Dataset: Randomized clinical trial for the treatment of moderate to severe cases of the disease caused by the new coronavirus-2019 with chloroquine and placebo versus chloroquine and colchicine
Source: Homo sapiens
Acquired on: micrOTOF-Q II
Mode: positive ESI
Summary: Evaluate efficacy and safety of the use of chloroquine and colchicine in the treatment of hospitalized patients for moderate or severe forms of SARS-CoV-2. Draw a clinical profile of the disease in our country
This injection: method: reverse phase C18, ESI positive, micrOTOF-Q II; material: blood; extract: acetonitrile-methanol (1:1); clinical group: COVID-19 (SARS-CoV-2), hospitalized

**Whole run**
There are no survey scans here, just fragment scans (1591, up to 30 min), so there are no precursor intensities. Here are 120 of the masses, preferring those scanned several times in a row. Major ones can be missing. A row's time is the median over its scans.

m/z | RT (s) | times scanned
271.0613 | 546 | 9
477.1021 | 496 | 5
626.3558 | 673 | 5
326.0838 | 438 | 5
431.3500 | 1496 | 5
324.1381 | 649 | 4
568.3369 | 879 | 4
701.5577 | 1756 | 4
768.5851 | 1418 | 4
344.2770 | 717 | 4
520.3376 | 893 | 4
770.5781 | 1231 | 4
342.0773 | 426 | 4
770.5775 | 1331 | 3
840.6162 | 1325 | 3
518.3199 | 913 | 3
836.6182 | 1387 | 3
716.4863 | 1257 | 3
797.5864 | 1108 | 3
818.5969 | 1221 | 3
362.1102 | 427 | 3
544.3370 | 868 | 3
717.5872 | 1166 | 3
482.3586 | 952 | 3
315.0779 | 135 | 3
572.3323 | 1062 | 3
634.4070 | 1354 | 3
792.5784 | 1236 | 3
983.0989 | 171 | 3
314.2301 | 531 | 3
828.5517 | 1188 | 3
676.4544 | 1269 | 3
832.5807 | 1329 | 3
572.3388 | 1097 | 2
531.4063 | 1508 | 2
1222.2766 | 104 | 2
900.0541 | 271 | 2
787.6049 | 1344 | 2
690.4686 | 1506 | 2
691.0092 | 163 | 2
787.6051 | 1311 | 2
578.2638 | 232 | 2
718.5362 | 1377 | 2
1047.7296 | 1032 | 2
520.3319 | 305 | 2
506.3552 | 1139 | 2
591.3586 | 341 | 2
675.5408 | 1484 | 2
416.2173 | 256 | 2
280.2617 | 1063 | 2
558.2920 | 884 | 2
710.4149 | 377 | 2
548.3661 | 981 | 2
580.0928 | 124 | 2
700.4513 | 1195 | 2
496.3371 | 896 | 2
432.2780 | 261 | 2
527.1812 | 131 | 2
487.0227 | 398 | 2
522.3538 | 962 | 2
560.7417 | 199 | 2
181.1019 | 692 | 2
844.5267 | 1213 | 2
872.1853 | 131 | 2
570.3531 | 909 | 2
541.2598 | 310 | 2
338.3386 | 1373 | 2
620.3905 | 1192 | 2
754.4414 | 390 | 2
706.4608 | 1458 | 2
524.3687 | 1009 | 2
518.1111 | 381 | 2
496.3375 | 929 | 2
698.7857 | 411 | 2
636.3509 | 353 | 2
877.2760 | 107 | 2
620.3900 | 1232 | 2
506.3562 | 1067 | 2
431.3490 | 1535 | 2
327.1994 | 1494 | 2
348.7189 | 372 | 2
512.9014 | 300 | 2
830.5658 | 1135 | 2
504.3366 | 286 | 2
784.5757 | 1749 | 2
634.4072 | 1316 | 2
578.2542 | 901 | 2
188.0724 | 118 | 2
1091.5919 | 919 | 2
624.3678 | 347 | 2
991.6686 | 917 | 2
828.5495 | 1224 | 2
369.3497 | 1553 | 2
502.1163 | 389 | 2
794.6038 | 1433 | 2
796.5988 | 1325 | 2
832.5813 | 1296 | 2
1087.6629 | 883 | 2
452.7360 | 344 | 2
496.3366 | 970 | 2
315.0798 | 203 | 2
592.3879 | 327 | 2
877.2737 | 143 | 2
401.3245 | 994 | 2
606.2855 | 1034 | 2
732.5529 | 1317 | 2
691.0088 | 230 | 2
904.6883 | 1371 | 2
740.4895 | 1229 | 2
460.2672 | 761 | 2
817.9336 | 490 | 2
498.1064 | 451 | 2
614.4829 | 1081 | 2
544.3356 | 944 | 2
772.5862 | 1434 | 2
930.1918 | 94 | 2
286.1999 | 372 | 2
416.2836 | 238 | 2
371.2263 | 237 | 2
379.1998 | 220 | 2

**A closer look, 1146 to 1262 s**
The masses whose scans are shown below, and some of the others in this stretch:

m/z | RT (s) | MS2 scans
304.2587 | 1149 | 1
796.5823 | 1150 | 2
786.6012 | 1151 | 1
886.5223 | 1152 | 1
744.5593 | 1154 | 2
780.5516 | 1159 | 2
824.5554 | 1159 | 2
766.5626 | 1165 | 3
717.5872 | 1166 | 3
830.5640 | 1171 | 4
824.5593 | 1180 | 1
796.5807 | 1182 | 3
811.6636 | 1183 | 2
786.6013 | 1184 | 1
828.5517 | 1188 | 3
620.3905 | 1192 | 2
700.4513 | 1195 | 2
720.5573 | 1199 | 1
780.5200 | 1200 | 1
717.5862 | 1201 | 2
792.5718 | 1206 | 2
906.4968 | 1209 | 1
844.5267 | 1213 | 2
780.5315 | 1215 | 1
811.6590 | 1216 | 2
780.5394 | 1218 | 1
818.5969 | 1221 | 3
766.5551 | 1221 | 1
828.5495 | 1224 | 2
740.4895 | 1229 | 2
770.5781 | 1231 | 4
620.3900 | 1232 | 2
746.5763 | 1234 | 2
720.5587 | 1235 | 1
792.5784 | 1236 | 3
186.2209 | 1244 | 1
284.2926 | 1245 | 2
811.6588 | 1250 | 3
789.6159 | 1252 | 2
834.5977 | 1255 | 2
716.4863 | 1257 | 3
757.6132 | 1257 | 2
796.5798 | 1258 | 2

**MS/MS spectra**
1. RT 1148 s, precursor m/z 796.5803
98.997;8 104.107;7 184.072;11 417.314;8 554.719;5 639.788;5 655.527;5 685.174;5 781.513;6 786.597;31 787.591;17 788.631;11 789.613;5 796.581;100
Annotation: Best ion formula, uncertain: C45H83NO8P+.

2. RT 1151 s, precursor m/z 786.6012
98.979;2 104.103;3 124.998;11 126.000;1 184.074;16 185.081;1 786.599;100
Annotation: PC 36:2, C44H84NO8P, [M+H]+; phosphatidylcholine by its class-specific fragments.

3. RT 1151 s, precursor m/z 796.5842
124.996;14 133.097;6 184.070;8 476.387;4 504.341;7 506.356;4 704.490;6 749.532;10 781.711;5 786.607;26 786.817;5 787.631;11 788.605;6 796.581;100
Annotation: Best ion formula, uncertain: C45H83NO8P+.

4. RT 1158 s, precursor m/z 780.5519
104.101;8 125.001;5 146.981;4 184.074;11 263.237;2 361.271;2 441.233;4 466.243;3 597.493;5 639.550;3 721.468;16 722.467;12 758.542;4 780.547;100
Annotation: Likely the lipid PC 34:2 (C42H80NO8P, [M+Na]+). This ion alone may not settle the call.
Peak assignments: 146.981 C2H5NaO4P+; 263.237 C18H31O+; 441.233 C21H39NaO6P+; 721.468 C39H71NaO8P+; 722.467 C38H70NNaO8P+; 780.547 C42H80NNaO8P+ precursor

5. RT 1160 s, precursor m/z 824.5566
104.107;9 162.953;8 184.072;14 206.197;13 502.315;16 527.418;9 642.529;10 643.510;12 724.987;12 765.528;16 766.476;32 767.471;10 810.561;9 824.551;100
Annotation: Best ion formula, uncertain: C44H84KNO8P+. This ion alone may not settle the call.

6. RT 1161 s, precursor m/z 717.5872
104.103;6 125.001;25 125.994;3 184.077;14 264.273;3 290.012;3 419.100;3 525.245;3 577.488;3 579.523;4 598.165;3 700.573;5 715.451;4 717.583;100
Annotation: A weak lead: SM 35:1;O2, C40H81N2O6P, [M+H]+.
Peak assignments: 125.001 C2H6O4P+; 125.994 CH5NO4P+; 184.077 C12H10NO+; 577.488 C33H70O5P+; 717.583 C40H82N2O6P+ precursor

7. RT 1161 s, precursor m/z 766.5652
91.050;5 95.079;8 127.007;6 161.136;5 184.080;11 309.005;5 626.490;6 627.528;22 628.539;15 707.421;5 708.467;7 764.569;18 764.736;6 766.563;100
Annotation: Unassigned.

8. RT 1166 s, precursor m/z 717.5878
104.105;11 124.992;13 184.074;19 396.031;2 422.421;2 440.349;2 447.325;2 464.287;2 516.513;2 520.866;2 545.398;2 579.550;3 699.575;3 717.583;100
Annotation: [M+H]+ of SM 35:1;O2, C40H81N2O6P (rule-based lipid annotation). Only the total of carbons and double bonds is known.
Peak assignments: 104.105 C5H14NO+; 440.349 C22H51NO5P+; 447.325 C24H48O5P+; 516.513 C35H66NO+; 545.398 C30H58O6P+; 699.575 C40H80N2O5P+; 717.583 C40H82N2O6P+ precursor

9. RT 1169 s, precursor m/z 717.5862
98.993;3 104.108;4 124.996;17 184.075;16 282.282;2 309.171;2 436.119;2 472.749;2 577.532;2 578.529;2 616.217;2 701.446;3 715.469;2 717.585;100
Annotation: The ion is C40H82N2O6P+.

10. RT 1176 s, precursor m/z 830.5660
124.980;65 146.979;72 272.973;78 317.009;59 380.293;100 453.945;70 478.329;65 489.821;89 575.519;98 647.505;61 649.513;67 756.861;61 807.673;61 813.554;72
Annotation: A weak lead: PC 38:5, C46H82NO8P, [M+Na]+. This ion alone may not settle the call.

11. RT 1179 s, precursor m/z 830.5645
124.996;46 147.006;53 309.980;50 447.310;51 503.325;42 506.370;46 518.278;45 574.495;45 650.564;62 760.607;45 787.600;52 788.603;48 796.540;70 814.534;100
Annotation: The ion is C46H82NNaO8P+. This ion alone may not settle the call.

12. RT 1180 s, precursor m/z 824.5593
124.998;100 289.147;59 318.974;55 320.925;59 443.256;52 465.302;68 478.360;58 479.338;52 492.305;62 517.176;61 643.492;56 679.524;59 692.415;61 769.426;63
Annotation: Best ion formula, uncertain: C44H84KNO8P+. This ion alone may not settle the call.

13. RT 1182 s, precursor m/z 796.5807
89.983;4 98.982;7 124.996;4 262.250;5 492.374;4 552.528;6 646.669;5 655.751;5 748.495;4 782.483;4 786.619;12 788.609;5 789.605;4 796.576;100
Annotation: Best ion formula, uncertain: C45H83NO8P+. This scan alone may not settle the call.

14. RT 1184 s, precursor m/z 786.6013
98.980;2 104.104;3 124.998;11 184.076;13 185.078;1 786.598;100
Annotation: The ion is C44H85NO8P+.
Peak assignments: 124.998 C2H6O4P+; 184.076 C12H10NO+; 786.598 C44H85NO8P+ precursor

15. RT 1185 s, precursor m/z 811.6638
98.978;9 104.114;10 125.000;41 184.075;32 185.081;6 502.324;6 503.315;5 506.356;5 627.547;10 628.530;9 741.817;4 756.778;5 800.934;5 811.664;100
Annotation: Best ion formula, uncertain: C47H92N2O6P+.
Peak assignments: 125.000 C2H6O4P+; 184.075 C12H10NO+; 502.324 C26H49NO6P+; 506.356 C26H53NO6P+; 627.547 C38H76O4P+; 811.664 C47H92N2O6P+ precursor

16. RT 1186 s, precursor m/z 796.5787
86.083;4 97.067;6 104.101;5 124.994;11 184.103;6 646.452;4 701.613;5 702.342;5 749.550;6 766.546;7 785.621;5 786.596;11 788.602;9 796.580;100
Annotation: Best ion formula, uncertain: C45H83NO8P+. This scan alone may not settle the call.

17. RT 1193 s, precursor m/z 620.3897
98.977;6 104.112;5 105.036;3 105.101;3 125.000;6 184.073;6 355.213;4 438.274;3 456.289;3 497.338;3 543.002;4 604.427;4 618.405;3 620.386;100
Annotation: Best ion formula, uncertain: C31H59NO9P+.

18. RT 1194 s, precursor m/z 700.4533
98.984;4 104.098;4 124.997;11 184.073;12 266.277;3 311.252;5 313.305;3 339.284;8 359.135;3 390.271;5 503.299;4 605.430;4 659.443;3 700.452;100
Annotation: A weak lead: PS 31:2, C37H68NO10P, [M+H-H2O]+.

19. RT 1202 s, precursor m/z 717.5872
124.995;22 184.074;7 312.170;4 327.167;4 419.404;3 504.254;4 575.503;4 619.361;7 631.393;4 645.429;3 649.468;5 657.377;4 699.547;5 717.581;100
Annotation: Best ion formula, uncertain: C40H82N2O6P+.

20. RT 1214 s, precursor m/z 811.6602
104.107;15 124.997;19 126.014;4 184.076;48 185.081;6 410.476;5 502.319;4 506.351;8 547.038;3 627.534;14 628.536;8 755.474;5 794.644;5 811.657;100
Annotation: Likely the lipid SM 42:3;O2 (C47H91N2O6P, [M+H]+).
Peak assignments: 104.107 C5H14NO+; 124.997 C4HN2O3+; 184.076 C12H10NO+; 794.644 C47H89NO6P+; 811.657 C47H92N2O6P+ precursor

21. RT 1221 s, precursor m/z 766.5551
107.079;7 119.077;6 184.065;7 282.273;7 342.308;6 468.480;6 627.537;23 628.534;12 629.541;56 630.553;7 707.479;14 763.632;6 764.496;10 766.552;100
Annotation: Neutral losses: C3H9N to 707.479.

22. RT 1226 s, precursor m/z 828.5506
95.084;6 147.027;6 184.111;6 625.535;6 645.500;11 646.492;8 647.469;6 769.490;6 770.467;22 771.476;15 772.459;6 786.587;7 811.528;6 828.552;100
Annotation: Likely the lipid PC 38:6 (C46H80NO8P, [M+Na]+). This ion alone may not settle the call.
Peak assignments: 770.467 C42H70NNaO8P+; 811.528 C46H77NaO8P+; 828.552 C46H80NNaO8P+ precursor

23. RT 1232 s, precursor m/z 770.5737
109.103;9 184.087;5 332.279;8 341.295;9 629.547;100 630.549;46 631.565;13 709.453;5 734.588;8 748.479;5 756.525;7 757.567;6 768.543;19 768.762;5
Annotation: Best ion formula, uncertain: C43H81NO8P+. Class: Glycerophospholipids.
Peak assignments: 332.279 C18H38NO4+; 629.547 C41H73O4+; 631.565 C41H75O4+

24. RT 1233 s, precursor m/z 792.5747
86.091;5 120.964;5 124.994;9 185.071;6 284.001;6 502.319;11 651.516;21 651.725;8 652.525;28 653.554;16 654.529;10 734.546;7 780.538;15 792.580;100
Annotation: Unknown.

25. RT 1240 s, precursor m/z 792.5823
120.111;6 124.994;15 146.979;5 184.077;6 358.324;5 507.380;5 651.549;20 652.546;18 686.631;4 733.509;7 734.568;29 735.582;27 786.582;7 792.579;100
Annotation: Neutral losses: C3H9N to 733.509. By mass alone: 120.111 C4H14N3O+.

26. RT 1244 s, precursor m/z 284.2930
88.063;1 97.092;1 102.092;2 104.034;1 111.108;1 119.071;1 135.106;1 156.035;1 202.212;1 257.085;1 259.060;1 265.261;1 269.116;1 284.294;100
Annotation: Best ion formula, uncertain: C18H38NO+.

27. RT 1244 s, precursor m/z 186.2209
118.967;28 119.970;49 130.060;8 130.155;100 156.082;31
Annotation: Best ion formula, uncertain: C12H28N+. Some main peaks are unassigned, so the spectrum may be mixed.

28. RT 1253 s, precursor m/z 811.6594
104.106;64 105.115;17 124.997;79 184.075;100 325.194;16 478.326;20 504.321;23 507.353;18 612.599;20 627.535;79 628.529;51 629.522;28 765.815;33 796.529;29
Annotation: By mass alone: 105.115 C3H13N4+, 104.106 C5H14NO+.

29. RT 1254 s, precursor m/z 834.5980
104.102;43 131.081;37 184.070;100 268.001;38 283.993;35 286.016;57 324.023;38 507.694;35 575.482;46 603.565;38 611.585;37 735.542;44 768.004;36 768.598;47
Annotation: Best ion formula, uncertain: C48H85NO8P+.

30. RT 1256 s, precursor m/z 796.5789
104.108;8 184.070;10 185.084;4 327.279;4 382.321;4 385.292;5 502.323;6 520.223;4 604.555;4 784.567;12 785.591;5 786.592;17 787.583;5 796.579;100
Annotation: Formula only (level 4): ion C45H83NO8P+; adduct uncertain.
Peak assignments: 104.108 C5H14NO+; 502.323 C26H49NO6P+; 796.579 C45H83NO8P+ precursor

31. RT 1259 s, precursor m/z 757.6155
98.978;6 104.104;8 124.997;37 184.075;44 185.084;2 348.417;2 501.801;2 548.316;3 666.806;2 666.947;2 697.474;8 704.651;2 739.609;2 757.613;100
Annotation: sphingomyelin; SM 38:2;O2; C43H85N2O6P; [M+H]+.
Peak assignments: 124.997 C4HN2O3+; 739.609 C43H84N2O5P+; 757.613 C43H86N2O6P+ precursor

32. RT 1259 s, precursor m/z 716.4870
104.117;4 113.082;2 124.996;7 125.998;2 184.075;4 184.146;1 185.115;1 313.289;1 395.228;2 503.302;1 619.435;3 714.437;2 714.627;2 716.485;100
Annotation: By mass alone: 104.117 C4H14N3+.

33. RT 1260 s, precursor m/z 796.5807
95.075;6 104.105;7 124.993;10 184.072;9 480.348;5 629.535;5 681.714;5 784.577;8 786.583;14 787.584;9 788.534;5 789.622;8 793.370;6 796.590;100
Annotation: Best ion formula, uncertain: C45H83NO8P+.

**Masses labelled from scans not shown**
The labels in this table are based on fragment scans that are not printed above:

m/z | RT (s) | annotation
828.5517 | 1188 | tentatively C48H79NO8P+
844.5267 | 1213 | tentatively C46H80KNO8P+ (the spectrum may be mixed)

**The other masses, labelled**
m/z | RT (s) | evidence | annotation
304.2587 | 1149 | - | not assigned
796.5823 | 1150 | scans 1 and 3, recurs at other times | tentatively C45H83NO8P+ (perhaps background, or a peak's tail)
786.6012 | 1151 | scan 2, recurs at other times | PC 36:2, C44H84NO8P [M+H]+ (perhaps background, or a peak's tail)
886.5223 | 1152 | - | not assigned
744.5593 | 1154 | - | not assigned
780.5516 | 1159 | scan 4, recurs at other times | likely PC 34:2, C42H80NO8P [M+Na]+ (perhaps background, or a peak's tail)
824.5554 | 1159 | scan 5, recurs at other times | tentatively C44H84KNO8P+ (perhaps background, or a peak's tail)
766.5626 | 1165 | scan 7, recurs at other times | not assigned (perhaps background, or a peak's tail)
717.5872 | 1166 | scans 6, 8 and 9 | SM 35:1;O2, C40H81N2O6P [M+H]+
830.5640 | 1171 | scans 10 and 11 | tentatively PC 38:5, C46H82NO8P [M+Na]+
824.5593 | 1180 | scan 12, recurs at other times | tentatively C44H84KNO8P+ (perhaps background, or a peak's tail)
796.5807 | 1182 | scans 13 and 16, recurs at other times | tentatively C45H83NO8P+ (perhaps background, or a peak's tail)
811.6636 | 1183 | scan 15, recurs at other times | tentatively C47H92N2O6P+ (perhaps background, or a peak's tail)
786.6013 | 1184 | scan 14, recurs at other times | C44H85NO8P+ (perhaps background, or a peak's tail)
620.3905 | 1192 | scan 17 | tentatively C31H59NO9P+
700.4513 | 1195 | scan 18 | tentatively PS 31:2, C37H68NO10P [M+H-H2O]+
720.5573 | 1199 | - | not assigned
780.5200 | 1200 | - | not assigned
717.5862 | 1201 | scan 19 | tentatively C40H82N2O6P+
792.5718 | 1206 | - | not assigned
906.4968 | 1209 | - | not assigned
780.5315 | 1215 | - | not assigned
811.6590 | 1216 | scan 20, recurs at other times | likely SM 42:3;O2, C47H91N2O6P [M+H]+ (perhaps background, or a peak's tail)
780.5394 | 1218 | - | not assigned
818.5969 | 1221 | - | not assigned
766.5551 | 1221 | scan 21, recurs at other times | not assigned (perhaps background, or a peak's tail)
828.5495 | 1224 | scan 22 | likely PC 38:6, C46H80NO8P [M+Na]+
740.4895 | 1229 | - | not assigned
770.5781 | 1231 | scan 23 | tentatively C43H81NO8P+
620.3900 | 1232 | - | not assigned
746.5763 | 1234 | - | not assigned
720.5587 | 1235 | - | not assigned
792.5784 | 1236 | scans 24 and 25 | not assigned
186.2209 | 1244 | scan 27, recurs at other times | tentatively C12H28N+ (the spectrum may be mixed) (perhaps background, or a peak's tail)
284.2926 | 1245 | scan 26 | tentatively C18H38NO+
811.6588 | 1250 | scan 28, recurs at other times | not assigned (perhaps background, or a peak's tail)
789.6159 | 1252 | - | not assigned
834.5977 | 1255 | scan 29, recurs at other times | tentatively C48H85NO8P+ (perhaps background, or a peak's tail)
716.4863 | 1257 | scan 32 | not assigned
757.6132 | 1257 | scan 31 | SM 38:2;O2, C43H85N2O6P [M+H]+
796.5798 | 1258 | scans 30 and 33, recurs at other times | C45H83NO8P+ (perhaps background, or a peak's tail)